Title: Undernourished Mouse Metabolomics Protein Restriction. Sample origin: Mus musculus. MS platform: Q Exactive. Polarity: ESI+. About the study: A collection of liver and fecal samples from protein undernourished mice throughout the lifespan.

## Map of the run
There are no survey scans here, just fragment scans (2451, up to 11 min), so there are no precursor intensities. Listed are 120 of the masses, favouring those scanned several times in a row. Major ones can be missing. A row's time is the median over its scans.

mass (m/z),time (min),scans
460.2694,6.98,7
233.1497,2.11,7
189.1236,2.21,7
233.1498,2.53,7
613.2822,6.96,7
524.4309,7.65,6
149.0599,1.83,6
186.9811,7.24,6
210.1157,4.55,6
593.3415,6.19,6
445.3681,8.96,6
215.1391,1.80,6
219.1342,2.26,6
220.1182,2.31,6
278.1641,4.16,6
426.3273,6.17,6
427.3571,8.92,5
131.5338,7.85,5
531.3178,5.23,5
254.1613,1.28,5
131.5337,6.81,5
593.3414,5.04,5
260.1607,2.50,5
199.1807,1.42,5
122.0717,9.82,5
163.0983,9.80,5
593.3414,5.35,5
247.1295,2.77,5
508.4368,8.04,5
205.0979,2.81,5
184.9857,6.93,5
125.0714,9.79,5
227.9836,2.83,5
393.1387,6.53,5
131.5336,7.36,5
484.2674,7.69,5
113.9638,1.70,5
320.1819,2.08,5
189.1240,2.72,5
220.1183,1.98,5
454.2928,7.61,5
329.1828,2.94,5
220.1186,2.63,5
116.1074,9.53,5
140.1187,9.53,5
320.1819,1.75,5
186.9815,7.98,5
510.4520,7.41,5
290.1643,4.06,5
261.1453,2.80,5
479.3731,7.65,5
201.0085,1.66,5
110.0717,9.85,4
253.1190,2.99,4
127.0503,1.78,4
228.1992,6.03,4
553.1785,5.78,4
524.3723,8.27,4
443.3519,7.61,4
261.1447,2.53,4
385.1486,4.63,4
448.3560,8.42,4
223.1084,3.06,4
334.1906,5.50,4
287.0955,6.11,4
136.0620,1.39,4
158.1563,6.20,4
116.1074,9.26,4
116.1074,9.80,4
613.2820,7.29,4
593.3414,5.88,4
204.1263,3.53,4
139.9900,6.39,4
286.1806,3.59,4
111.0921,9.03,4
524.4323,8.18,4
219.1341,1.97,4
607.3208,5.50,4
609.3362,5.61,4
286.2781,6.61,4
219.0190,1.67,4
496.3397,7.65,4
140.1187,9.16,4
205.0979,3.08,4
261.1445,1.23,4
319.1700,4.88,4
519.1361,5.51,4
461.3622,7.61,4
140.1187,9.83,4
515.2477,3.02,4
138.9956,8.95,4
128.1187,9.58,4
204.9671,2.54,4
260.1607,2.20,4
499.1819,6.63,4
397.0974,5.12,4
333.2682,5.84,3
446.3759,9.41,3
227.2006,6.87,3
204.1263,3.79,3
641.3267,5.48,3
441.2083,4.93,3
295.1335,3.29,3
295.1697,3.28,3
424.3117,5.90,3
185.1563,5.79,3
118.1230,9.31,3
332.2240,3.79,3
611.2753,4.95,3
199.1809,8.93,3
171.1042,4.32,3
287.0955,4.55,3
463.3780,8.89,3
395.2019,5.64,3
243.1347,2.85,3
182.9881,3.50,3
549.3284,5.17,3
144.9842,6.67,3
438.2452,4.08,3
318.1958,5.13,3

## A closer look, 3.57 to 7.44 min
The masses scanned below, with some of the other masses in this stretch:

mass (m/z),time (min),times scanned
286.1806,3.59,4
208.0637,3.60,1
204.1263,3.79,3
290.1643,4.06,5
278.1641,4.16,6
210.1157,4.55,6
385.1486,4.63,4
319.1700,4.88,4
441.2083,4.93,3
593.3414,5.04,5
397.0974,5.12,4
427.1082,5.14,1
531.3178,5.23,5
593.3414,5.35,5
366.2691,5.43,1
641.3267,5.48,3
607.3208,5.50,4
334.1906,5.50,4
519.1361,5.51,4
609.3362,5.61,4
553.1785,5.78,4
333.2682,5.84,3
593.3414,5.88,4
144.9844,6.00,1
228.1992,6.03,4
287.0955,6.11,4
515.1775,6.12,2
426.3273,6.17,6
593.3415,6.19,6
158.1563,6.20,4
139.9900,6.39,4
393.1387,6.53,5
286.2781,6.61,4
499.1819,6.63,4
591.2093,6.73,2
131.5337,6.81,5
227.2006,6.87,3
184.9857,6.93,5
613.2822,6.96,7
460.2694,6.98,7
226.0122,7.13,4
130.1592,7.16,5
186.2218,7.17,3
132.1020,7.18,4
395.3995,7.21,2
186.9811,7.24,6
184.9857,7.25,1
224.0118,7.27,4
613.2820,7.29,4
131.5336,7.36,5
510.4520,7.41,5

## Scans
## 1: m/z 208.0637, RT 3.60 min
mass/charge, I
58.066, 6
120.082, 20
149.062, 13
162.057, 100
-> Neutral losses: CH2O2 to 162.057. Tentative composition C7H14NO4S+.

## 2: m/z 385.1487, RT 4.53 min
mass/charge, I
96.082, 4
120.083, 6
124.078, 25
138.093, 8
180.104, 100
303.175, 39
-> Level 4: C20H21FN4OS | [M+H]+.

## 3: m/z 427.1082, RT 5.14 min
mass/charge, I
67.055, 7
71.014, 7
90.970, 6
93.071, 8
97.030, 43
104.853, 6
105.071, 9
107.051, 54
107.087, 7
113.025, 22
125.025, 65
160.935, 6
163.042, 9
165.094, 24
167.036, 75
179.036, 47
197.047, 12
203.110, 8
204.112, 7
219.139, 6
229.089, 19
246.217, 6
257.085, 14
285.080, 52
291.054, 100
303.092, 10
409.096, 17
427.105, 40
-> Assigned ions: 179.036 C7H4FN4O+, 167.036 C6H4FN4O+, 107.051 C4H8FO2+. Ion C15H14F3N8O4+; neutral C15H13F3N8O4, RDBE 12; structure open.

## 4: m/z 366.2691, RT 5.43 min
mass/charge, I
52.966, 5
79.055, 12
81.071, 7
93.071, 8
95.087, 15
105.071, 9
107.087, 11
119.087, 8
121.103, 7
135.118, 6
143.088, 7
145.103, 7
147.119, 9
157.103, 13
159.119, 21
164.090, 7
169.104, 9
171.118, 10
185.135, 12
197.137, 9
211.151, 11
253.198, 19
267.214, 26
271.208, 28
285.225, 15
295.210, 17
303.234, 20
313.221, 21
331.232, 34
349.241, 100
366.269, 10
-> Neutral losses: NH3 to 349.241, H2O + NH3 to 331.232. Small ions: 93.071 C7H9+, 81.071 C6H9+. No formula scored well. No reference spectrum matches.

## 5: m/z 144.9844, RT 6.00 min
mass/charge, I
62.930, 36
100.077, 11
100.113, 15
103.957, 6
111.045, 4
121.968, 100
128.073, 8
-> Reads as inorganic or metal-containing ion.

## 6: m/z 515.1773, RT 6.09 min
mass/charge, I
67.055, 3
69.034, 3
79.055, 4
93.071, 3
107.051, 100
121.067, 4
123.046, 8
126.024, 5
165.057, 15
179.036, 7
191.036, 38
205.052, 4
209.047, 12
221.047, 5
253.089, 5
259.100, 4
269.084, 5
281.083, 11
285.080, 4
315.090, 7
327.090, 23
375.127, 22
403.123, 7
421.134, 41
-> Fragment formulas: 327.090 C12H18ClF2N2O4+, 209.047 C10H10ClN2O+, 165.057 C6H10FO4+, 107.051 C4H8FO2+. Formula only (level 4): ion C21H31ClF3N2O7+; adduct uncertain.

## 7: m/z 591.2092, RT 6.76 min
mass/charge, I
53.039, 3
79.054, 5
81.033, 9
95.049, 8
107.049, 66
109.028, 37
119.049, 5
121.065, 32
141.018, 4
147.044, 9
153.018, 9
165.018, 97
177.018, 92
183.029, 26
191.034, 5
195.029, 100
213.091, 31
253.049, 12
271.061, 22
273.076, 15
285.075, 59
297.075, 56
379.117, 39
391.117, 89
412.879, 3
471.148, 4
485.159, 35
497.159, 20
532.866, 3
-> Small ions: 121.065 C8H9O+, 109.028 C6H5O2+, 107.049 C7H7O+, 81.033 C5H5O+. No formula scored well. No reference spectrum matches.

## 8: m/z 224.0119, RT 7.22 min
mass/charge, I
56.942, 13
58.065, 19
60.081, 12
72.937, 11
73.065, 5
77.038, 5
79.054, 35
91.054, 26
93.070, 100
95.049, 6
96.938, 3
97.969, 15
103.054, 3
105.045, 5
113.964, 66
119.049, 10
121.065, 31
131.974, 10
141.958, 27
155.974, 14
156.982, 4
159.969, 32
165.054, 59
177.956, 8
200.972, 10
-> Reads as inorganic or metal-containing ion. This scan alone may not settle the call.

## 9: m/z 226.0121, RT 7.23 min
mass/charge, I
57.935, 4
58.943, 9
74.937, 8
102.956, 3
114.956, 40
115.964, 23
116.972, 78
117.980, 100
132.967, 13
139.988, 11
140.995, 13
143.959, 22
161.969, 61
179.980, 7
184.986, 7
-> Reads as inorganic or metal-containing ion.

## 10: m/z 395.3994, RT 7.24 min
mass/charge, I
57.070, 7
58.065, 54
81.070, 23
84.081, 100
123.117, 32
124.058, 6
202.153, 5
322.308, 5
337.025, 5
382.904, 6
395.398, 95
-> Assigned ions: 84.081 C5H10N+, 58.065 C3H8N+. Likely N-(2,2,6,6-tetramethylpiperidin-4-yl)hexadecanamide, CCCCCCCCCCCCCCCC(=O)NC1CC(C)(C)NC(C)(C)C1 or a close isomer (C25H50N2O, [M+H]+). Class: Fatty Acyls.

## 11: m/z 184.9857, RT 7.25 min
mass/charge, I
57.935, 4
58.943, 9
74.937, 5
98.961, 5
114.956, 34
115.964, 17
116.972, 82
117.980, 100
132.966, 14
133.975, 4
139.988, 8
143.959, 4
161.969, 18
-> Reads as inorganic or metal-containing ion.

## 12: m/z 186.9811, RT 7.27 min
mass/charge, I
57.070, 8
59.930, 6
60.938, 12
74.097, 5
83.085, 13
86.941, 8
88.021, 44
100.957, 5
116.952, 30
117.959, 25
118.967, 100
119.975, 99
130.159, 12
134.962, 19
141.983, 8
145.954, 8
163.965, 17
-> Reads as inorganic or metal-containing ion.

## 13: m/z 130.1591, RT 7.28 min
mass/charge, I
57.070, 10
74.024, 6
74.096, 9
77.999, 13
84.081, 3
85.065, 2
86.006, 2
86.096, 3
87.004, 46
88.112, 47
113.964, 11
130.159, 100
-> Neutral losses: C3H6 to 88.112, C4H8 to 74.096. Assigned product ions: 88.112 C5H14N+, 74.096 C4H12N+, 57.070 C4H9+. Composition C8H20N+; not identified further. Possibly formed in the source.

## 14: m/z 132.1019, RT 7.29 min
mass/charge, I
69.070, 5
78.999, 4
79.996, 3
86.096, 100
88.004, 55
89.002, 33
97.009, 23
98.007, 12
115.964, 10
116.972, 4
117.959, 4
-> Neutral losses: CH2O2 to 86.096. Assigned ions: 86.096 C5H12N+, 69.070 C5H9+. Ion C6H14NO2+, likely [M+H]+ of C6H13NO2; structure open. Some main peaks are unassigned, so the spectrum may be mixed.

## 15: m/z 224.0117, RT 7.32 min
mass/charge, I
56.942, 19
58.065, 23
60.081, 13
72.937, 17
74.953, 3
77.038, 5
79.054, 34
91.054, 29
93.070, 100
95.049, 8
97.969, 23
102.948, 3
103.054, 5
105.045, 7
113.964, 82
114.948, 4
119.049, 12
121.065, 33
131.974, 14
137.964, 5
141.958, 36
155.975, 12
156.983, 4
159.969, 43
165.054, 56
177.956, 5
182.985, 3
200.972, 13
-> Reads as inorganic or metal-containing ion.

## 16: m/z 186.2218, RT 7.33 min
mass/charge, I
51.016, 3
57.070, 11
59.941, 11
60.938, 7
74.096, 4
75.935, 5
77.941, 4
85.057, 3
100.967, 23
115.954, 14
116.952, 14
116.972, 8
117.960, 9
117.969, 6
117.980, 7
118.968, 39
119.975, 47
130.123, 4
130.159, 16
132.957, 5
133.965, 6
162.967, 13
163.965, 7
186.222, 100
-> Neutral losses: C4H8 to 130.159. Assigned ions: 130.159 C8H20N+, 74.096 C4H12N+, 57.070 C4H9+. Composition C12H28N+; not identified further. Some main peaks are unassigned, so the spectrum may be mixed.

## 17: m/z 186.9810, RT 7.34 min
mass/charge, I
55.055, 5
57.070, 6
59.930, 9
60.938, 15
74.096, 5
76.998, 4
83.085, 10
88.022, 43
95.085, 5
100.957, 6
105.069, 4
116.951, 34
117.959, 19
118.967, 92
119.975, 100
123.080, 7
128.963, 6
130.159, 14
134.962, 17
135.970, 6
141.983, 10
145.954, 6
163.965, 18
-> Reads as inorganic or metal-containing ion.

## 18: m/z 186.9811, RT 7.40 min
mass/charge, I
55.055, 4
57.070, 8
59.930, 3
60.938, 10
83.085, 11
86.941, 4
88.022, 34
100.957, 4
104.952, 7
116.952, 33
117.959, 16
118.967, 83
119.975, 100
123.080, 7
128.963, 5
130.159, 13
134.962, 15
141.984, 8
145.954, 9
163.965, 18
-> Reads as inorganic or metal-containing ion.

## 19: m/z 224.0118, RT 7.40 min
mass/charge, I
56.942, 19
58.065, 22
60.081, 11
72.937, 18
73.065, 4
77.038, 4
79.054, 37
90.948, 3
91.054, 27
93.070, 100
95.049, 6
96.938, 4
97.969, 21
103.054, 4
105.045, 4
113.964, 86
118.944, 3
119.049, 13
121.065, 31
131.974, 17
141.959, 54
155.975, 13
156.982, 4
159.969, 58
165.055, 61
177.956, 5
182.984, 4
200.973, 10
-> Reads as inorganic or metal-containing ion.

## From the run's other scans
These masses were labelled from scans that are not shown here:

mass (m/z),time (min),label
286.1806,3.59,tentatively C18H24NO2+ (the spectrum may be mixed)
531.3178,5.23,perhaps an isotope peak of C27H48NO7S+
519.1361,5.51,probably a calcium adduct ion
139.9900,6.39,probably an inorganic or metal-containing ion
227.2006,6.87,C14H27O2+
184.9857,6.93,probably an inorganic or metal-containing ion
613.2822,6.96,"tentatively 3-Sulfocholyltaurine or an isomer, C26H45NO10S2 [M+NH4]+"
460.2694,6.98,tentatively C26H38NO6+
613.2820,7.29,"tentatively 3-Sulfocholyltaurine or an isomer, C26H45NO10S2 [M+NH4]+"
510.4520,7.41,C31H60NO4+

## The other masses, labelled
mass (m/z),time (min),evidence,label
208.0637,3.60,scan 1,tentatively C7H14NO4S+
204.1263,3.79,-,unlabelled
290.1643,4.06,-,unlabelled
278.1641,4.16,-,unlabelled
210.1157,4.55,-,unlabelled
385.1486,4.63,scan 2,probably C20H21FN4OS [M+H]+
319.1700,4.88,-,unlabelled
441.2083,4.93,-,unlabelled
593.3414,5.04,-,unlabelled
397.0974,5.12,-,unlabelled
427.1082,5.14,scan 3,C15H14F3N8O4+
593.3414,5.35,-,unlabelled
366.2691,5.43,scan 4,unlabelled
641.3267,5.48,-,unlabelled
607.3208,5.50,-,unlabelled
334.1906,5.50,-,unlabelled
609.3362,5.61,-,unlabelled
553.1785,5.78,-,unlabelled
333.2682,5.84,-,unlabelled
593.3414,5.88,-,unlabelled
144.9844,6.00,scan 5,probably an inorganic or metal-containing ion
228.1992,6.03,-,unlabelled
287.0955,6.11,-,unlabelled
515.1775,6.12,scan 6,C21H31ClF3N2O7+
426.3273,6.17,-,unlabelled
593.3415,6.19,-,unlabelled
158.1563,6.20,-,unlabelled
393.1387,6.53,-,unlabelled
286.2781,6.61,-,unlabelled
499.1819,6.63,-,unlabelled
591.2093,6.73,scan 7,unlabelled
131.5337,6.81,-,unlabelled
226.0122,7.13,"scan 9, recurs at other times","probably an inorganic or metal-containing ion (perhaps background, or a peak's tail)"
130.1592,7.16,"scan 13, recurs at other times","probably C8H20N+ (perhaps background, or a peak's tail)"
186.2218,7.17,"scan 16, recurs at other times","probably C12H28N+ (the spectrum may be mixed) (perhaps background, or a peak's tail)"
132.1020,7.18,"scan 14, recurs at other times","probably C6H13NO2 [M+H]+ (the spectrum may be mixed) (perhaps background, or a peak's tail)"
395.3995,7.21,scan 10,"likely N-(2,2,6,6-tetramethylpiperidin-4-yl)hexadecanamide or an isomer, C25H50N2O [M+H]+, usually a lab contaminant"
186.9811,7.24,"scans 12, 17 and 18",probably an inorganic or metal-containing ion
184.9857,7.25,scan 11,probably an inorganic or metal-containing ion
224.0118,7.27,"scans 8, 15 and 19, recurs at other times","probably an inorganic or metal-containing ion (perhaps background, or a peak's tail)"
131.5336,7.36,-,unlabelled